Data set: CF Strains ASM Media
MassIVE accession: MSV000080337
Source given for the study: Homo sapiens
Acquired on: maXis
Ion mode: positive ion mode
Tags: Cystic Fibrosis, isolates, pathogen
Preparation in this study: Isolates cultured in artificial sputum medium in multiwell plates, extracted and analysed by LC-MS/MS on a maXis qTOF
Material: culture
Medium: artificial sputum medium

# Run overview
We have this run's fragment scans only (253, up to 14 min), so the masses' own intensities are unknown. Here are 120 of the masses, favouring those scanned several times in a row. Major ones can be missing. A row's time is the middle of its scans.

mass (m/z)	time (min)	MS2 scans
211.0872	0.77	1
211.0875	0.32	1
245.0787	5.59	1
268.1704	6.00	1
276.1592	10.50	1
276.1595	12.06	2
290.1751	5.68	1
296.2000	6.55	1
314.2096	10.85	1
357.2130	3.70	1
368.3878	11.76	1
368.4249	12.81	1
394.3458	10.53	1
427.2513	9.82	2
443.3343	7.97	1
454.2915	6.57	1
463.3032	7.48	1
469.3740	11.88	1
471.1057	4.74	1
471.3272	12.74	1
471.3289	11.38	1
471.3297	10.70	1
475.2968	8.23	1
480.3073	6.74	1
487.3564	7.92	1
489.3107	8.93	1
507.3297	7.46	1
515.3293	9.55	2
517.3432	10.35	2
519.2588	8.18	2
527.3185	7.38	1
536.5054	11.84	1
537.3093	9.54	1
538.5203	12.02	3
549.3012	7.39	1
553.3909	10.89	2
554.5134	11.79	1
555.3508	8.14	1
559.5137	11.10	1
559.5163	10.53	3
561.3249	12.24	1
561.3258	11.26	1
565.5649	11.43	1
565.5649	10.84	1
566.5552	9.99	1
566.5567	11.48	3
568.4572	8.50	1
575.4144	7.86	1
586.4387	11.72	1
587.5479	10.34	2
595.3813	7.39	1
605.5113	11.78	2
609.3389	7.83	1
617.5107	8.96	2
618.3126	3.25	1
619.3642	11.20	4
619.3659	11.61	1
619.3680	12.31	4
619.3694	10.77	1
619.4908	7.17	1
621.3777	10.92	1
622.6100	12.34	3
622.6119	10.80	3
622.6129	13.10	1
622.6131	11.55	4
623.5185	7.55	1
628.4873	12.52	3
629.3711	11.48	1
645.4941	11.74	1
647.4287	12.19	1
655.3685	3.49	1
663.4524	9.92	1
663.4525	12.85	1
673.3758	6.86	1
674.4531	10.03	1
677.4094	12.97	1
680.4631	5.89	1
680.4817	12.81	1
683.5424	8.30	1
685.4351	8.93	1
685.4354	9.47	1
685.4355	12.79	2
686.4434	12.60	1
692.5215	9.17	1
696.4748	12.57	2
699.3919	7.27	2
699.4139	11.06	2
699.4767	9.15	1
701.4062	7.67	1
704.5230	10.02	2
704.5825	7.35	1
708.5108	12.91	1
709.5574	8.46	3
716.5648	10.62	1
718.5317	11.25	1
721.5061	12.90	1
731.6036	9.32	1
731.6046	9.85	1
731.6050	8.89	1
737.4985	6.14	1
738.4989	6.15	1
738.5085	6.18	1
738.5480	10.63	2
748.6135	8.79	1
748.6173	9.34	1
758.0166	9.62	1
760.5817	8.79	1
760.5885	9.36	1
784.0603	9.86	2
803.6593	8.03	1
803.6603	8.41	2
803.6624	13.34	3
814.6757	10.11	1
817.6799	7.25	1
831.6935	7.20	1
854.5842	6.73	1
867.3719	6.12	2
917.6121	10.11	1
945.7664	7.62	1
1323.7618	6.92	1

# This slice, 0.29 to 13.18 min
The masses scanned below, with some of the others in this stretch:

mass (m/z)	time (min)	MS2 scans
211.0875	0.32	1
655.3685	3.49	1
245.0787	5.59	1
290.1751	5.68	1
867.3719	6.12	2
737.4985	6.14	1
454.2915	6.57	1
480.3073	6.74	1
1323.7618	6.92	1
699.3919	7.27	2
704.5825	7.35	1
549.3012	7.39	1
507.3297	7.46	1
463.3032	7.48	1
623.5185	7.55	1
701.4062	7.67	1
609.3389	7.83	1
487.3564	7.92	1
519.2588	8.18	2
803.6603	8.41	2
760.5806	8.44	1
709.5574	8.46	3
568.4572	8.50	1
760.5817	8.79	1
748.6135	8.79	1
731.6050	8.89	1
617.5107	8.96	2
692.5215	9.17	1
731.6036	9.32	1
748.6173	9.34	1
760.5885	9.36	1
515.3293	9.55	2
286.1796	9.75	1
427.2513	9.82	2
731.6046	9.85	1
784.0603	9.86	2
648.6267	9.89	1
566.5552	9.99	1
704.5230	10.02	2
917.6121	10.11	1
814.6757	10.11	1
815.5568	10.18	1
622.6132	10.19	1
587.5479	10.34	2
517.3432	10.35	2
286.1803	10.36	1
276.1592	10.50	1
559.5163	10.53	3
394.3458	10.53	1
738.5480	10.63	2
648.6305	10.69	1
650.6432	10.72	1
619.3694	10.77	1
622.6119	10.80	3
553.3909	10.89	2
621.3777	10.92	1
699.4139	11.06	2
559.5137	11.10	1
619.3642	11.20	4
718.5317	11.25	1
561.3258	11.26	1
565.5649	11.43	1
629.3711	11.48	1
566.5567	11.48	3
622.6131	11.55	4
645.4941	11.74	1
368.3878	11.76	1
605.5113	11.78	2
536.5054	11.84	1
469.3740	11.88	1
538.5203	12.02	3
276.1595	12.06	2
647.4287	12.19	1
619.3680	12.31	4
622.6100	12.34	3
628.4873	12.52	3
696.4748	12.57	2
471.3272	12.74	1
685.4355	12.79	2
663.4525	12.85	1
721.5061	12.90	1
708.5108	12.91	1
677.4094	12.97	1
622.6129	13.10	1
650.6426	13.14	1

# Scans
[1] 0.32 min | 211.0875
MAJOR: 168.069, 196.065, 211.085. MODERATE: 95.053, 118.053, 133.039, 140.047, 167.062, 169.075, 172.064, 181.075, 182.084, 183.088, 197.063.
Putatively Pyocyanin (C13H10N2O, [M+H]+): Cn1c2cccc(=O)c-2nc2ccccc21 Ambiguous: 2-Methoxyphenazine (COc1ccc2nc3ccccc3nc2c1) fits too.
Annotated peaks:
- 181.075 C12H9N2+ loss of CH2O
- 211.085 precursor

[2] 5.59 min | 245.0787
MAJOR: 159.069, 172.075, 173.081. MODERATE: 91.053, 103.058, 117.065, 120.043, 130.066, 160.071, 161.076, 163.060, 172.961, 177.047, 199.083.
Formula candidates: C9H14ClN4O2+, score 0.24. Fragments with one fitting formula: 117.065 C4H9N2O2+.

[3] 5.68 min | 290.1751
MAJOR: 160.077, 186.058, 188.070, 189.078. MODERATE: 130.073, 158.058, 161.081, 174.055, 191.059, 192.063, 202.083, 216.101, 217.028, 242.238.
Composition C17H24NO3+; not identified further.
Annotated peaks:
- 160.077 C10H10NO+ loss of C7H14O2
- 174.055 C10H8NO2+ loss of C7H16O
- 188.070 C11H10NO2+ loss of C6H14O
- 216.101 C13H14NO2+ loss of C4H10O

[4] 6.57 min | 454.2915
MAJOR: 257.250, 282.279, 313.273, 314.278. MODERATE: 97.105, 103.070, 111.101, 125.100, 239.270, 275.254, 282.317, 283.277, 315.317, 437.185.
Lipid: LPE 16:0 (C21H44NO7P, [M+H]+). Branching and the place of the chain on the backbone are not determined.
Annotated peaks:
- 282.279 C18H36NO+ loss of C3H9O6P
- 282.317 C19H40N+ loss of C2H5O7P
- 313.273 C19H37O3+ loss of C2H8NO4P

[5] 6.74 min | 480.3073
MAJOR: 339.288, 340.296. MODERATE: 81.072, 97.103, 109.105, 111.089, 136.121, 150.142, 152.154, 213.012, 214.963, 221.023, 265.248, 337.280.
[M+H]+ of LPE 18:1, C23H46NO7P (rule-based lipid annotation).
Annotated peaks:
- 97.103 C7H13+
- 339.288 C21H39O3+ loss of C2H8NO4P

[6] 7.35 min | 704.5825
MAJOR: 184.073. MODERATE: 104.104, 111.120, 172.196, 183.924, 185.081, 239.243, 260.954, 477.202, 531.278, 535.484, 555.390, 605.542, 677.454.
Unknown.

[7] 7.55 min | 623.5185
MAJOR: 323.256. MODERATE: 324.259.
Composition C36H72NaO6+; not identified further. Class: Fatty Acyls.

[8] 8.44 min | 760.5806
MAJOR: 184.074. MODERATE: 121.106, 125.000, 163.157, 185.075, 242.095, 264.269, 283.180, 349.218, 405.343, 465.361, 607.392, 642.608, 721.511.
Ion C42H83NO8P+, likely [M+H]+ of C42H82NO8P; structure open.
Annotated peaks:
- 125.000 C2H6O4P+
- 184.074 C5H15NO4P+
- 264.269 C18H34N+
- 349.218 C24H29O2+
- 465.361 C28H49O5+

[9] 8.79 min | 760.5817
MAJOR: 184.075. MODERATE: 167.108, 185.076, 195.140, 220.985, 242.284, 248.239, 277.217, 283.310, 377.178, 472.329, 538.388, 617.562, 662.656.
PC 34:1, C42H82NO8P, [M+H]+; phosphatidylcholine by its class-specific fragments. Sum composition; the individual chains are not resolved.
Annotated peaks:
- 167.108 C10H15O2+
- 220.985 C6H6O7P+
- 242.284 C16H36N+
- 248.239 C17H30N+
- 277.217 C18H29O2+
- 538.388 C27H57NO7P+
- 617.562 C37H78O4P+ loss of C5H5NO4

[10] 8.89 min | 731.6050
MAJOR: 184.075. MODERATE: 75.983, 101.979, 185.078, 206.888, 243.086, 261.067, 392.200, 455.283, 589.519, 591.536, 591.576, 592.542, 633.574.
Level 3: SM 36:1;O2 | C41H83N2O6P | [M+H]+. Sum composition; the individual chains are not resolved.
Annotated peaks:
- 184.075 C12H10NO+
- 592.542 C34H75NO4P+ loss of C7H9NO2

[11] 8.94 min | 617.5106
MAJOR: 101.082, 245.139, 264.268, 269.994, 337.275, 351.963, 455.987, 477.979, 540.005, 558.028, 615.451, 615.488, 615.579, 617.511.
Not annotated.

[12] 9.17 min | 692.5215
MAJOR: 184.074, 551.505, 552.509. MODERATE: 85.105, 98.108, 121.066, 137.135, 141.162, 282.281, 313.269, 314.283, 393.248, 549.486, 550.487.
Composition C37H75NO8P+; not identified further. Class: Glycerophospholipids.
Annotated peaks:
- 184.074 C5H15NO4P+
- 282.281 C18H36NO+
- 314.283 C22H36N+
- 549.486 C35H65O4+
- 551.505 C35H67O4+ loss of C2H8NO4P

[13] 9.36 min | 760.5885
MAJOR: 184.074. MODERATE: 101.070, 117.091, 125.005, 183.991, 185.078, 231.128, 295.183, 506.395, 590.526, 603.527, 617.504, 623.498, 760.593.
Level 3: PC 34:1 | C42H82NO8P | [M+H]+.
Annotated peaks:
- 117.091 C6H13O2+
- 506.395 C27H57NO5P+
- 617.504 C39H70O3P+
- 623.498 C34H72O7P+ loss of C8H11NO
- 760.593 precursor

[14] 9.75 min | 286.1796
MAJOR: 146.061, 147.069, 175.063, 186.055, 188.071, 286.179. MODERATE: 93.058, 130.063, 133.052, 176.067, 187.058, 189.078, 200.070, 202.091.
Ion C18H24NO2+, likely [M+H]+ of C18H23NO2; structure open.
Annotated peaks:
- 146.061 C9H8NO+ loss of C9H16O
- 186.055 C11H8NO2+ loss of C7H16
- 188.071 C11H10NO2+ loss of C7H14
- 200.070 C12H10NO2+ loss of C6H14
- 286.179 precursor

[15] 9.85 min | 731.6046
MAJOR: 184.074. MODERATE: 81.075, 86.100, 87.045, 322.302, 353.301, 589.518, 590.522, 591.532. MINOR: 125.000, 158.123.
Fragments are those of a sphingomyelin. Mass fits SM 36:1;O2, C41H83N2O6P, as [M+H]+.
Annotated peaks:
- 87.045 C4H7O2+
- 125.000 C2H6O4P+
- 184.074 C5H15NO4P+

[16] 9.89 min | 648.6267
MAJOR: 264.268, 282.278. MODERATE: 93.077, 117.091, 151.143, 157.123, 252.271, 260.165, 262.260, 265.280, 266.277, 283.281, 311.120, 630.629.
The fragments point to ceramide: Cer 18:1;O2/24:1, C42H81NO3, [M+H]+.
Annotated peaks:
- 117.091 C6H13O2+
- 157.123 C9H17O2+
- 252.271 C17H34N+
- 264.268 C18H34N+
- 282.278 C18H36NO+

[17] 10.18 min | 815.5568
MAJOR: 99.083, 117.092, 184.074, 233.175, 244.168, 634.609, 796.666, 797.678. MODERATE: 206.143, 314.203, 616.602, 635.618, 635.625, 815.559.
Fragments with one fitting formula: 117.092 C6H13O2+.

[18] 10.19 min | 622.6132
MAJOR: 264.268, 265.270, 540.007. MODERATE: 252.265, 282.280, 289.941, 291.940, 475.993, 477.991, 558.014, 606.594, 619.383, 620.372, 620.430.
Lipid: Cer 18:1;O2/22:0 (C40H79NO3, [M+H]+). Double-bond positions are not determined.
Annotated peaks:
- 264.268 C18H34N+
- 282.280 C18H36NO+

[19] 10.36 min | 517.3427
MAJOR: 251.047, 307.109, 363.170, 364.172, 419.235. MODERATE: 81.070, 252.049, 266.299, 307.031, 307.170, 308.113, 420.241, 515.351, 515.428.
Ion C31H50O4P+, likely [M+H]+ of C31H49O4P; structure open.
Annotated peaks:
- 81.070 C6H9+
- 251.047 C12H12O4P+
- 307.109 C16H20O4P+
- 363.170 C20H28O4P+ loss of C11H22
- 419.235 C24H36O4P+ loss of C7H14
Chance of each structure for C31H49O4P [M+H]+:
- 14% CC(C)OP(=O)(Oc1ccc(C(C)(C)C)cc1C(C)(C)C)Oc1ccc(C(C)(C)C)cc1C(C)(C)C (in silico)
- 6% CCCOP(=O)(Oc1ccc(C(C)(C)C)cc1C(C)(C)C)Oc1ccc(C(C)(C)C)cc1C(C)(C)C (in silico)
- 80% none of these

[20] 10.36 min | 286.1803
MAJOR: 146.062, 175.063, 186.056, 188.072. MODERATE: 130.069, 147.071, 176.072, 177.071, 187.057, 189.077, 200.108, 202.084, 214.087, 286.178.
Ion C18H24NO2+, likely [M+H]+ of C18H23NO2; structure open.
Annotated peaks:
- 176.072 C10H10NO2+ loss of C8H14
- 186.056 C11H8NO2+ loss of C7H16
- 188.072 C11H10NO2+ loss of C7H14
- 200.108 C13H14NO+ loss of C5H10O
- 214.087 C13H12NO2+ loss of C5H12
- 286.178 precursor

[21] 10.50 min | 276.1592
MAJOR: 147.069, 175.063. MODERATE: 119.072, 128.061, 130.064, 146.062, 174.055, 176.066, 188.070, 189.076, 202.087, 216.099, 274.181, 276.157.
Ion C16H22NO3+, likely [M+H]+ of C16H21NO3; structure open.
Annotated peaks:
- 130.064 C9H8N+ loss of C7H14O3
- 174.055 C10H8NO2+ loss of C6H14O
- 188.070 C11H10NO2+ loss of C5H12O
- 202.087 C12H12NO2+ loss of C4H10O
- 276.157 precursor
Chance of each structure for C16H21NO3 [M+H]+:
- 11% 3-hydroxy-2-(7-hydroxyheptyl)-1H-quinolin-4-one, OCCCCCCCc1nc2ccccc2c(O)c1O (in silico)
- 89% none of these

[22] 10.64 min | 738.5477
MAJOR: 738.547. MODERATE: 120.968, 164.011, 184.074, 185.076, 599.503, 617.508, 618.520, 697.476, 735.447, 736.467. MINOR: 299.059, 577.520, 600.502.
Lipid: PC O-34:5 (C42H76NO7P, [M+H]+).
Annotated peaks:
- 120.968 C2H2O4P+
- 164.011 C4H7NO4P+
- 184.074 C5H15NO4P+
- 577.520 C37H69O4+ loss of C5H8NO3P
- 599.503 C39H67O4+ loss of C3H10NO3P
- 617.508 C39H70O3P+ loss of C3H7NO4
- 618.520 C35H73NO5P+ loss of C7H4O2
- 738.547 precursor

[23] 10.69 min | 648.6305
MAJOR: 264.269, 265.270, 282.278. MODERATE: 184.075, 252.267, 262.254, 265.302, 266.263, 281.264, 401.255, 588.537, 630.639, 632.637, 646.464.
Lipid: Cer 18:1;O2/24:1 (C42H81NO3, [M+H]+).
Annotated peaks:
- 252.267 C17H34N+
- 262.254 C18H32N+
- 264.269 C18H34N+
- 282.278 C18H36NO+

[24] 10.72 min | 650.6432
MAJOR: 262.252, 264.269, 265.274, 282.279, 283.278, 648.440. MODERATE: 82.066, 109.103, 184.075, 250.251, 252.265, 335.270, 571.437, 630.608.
The fragments point to ceramide: Cer 18:1;O2/24:0, C42H83NO3, [M+H]+. Double-bond positions are not determined.
Annotated peaks:
- 82.066 C5H8N+
- 250.251 C17H32N+
- 262.252 C18H32N+
- 264.269 C18H34N+
- 282.279 C18H36NO+

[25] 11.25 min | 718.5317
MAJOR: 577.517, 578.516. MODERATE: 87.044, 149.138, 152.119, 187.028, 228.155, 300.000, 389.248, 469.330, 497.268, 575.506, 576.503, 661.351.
Composition C39H77NO8P+; not identified further. This scan alone may not settle the call.

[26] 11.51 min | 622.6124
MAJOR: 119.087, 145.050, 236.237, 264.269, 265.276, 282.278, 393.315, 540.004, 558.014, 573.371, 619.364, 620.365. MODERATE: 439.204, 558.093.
Level 3: Cer 40:1;O2 | C40H79NO3 | [M+H]+. Sum composition; the individual chains are not resolved.
Annotated peaks:
- 119.087 C9H11+
- 236.237 C16H30N+
- 264.269 C18H34N+
- 282.278 C18H36NO+

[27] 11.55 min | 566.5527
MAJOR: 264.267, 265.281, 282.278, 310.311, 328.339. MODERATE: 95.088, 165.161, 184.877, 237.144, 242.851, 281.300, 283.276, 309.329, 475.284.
Level 3: Cer 18:1;O2/18:0 | C36H71NO3 | [M+H]+. Double-bond positions are not determined.
Annotated peaks:
- 264.267 C18H34N+
- 282.278 C18H36NO+
- 310.311 C20H40NO+

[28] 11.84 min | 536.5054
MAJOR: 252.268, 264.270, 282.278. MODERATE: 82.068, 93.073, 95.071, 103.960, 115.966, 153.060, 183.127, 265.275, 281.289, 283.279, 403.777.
Fragments are those of a ceramide. Mass fits Cer 18:1;O2/16:1, C34H65NO3, as [M+H]+.
Annotated peaks:
- 252.268 C17H34N+
- 264.270 C18H34N+
- 282.278 C18H36NO+

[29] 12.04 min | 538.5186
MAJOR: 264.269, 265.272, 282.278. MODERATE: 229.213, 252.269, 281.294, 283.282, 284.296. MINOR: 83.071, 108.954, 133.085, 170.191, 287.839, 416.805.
ceramide; Cer 18:1;O2/16:0; C34H67NO3; [M+H]+. Double-bond positions are not determined.
Annotated peaks:
- 170.191 C11H24N+
- 252.269 C17H34N+
- 264.269 C18H34N+
- 282.278 C18H36NO+
- 284.296 C18H38NO+

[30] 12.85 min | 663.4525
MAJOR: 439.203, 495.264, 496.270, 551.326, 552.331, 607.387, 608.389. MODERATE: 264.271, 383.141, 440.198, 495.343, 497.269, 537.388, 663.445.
Tentative: Tris(2,4-di-tert-butylphenyl)phosphate (C42H63O4P, [M+H]+), CC(C)(C)c1ccc(OP(=O)(Oc2ccc(C(C)(C)C)cc2C(C)(C)C)Oc2ccc(C(C)(C)C)cc2C(C)(C)C)c(C(C)(C)C)c1, or a close isomer.
Annotated peaks:
- 383.141 C22H24O4P+
- 439.203 C26H32O4P+
- 495.264 C30H40O4P+ loss of C12H24
- 551.326 C34H48O4P+ loss of C8H16
- 607.387 C38H56O4P+ loss of C4H8

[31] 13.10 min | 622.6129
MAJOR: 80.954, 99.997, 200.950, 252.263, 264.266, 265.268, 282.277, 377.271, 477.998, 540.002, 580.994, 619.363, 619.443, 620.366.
[M+H]+ of Cer 18:1;O2/22:0, C40H79NO3 (rule-based lipid annotation).
Annotated peaks:
- 282.277 C18H36NO+

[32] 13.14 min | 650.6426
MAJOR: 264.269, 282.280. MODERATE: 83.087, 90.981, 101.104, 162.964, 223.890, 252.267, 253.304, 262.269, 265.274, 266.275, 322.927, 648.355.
Cer 18:1;O2/24:0, C42H83NO3, [M+H]+; ceramide by its class-specific fragments.
Annotated peaks:
- 83.087 C6H11+
- 252.267 C17H34N+
- 264.269 C18H34N+
- 282.280 C18H36NO+

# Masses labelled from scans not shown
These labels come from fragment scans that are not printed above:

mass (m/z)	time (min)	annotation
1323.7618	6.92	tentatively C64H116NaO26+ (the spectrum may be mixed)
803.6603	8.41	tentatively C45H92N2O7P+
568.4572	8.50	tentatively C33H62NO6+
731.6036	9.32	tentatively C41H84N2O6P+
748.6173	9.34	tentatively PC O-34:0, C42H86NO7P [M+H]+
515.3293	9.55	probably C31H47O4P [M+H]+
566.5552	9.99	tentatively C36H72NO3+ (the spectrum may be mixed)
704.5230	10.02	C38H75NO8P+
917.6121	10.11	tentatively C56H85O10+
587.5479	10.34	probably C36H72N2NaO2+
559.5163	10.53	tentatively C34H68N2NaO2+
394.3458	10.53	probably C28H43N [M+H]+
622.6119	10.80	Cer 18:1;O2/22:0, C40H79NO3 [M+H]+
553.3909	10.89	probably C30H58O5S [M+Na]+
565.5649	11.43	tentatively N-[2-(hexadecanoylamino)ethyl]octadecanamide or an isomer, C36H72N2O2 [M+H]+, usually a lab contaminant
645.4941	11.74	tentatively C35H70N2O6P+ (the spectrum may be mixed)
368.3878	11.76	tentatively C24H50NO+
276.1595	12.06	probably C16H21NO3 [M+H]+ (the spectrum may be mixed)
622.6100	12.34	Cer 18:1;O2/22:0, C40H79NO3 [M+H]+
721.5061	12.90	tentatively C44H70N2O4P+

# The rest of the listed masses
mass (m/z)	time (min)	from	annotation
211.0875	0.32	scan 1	putatively Pyocyanin or an isomer, C13H10N2O [M+H]+
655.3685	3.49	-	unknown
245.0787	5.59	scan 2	unknown
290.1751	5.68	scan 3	C17H24NO3+
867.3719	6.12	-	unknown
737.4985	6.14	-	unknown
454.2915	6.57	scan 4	LPE 16:0, C21H44NO7P [M+H]+
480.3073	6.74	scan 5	LPE 18:1, C23H46NO7P [M+H]+
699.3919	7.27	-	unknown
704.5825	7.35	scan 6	unknown
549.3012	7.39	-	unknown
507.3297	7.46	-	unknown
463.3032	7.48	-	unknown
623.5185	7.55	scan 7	C36H72NaO6+
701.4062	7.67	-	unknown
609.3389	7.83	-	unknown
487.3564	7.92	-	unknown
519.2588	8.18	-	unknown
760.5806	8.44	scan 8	probably C42H82NO8P [M+H]+
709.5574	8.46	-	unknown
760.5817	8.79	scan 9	PC 34:1, C42H82NO8P [M+H]+
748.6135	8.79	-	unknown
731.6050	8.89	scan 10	SM 36:1;O2, C41H83N2O6P [M+H]+
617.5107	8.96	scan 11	unknown
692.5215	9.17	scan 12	C37H75NO8P+
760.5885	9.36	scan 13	PC 34:1, C42H82NO8P [M+H]+
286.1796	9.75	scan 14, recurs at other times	probably C18H23NO2 [M+H]+ (perhaps background, or a peak's tail)
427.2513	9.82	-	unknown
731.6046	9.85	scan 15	SM 36:1;O2, C41H83N2O6P [M+H]+
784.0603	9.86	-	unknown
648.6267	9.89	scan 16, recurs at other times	Cer 18:1;O2/24:1, C42H81NO3 [M+H]+ (perhaps background, or a peak's tail)
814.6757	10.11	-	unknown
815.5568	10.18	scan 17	unknown
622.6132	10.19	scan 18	Cer 18:1;O2/22:0, C40H79NO3 [M+H]+
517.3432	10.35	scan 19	probably C31H49O4P [M+H]+
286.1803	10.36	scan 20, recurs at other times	probably C18H23NO2 [M+H]+ (perhaps background, or a peak's tail)
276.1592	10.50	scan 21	probably C16H21NO3 [M+H]+
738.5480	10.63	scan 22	PC O-34:5, C42H76NO7P [M+H]+
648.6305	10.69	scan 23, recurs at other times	Cer 18:1;O2/24:1, C42H81NO3 [M+H]+ (perhaps background, or a peak's tail)
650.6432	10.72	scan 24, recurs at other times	Cer 18:1;O2/24:0, C42H83NO3 [M+H]+ (perhaps background, or a peak's tail)
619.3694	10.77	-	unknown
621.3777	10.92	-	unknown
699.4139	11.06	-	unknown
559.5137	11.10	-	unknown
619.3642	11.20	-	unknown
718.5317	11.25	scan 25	probably C39H77NO8P+
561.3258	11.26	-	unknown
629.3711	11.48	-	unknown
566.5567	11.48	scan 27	Cer 18:1;O2/18:0, C36H71NO3 [M+H]+
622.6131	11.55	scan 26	Cer 40:1;O2, C40H79NO3 [M+H]+
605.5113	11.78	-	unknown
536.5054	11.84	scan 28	Cer 18:1;O2/16:1, C34H65NO3 [M+H]+
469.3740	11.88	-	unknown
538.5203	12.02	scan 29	Cer 18:1;O2/16:0, C34H67NO3 [M+H]+
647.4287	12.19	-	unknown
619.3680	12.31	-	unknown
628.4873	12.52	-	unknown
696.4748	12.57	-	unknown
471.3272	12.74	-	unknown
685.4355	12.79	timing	probably [M+Na]+ of the molecule that gives 663.4525 (tentatively Tris(2,4-di-tert-butylphenyl)phosphate or an isomer), usually a lab contaminant
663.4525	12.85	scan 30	tentatively Tris(2,4-di-tert-butylphenyl)phosphate or an isomer, C42H63O4P [M+H]+, usually a lab contaminant
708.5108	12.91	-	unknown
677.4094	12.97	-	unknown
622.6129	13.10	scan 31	Cer 18:1;O2/22:0, C40H79NO3 [M+H]+
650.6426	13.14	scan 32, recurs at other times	Cer 18:1;O2/24:0, C42H83NO3 [M+H]+ (perhaps background, or a peak's tail)

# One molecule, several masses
- At 12.85 min, 2 masses probably come from one molecule, tentatively Tris(2,4-di-tert-butylphenyl)phosphate or an isomer (C42H63O4P), usually a lab contaminant: 663.4525 [M+H]+ and 685.4355 [M+Na]+.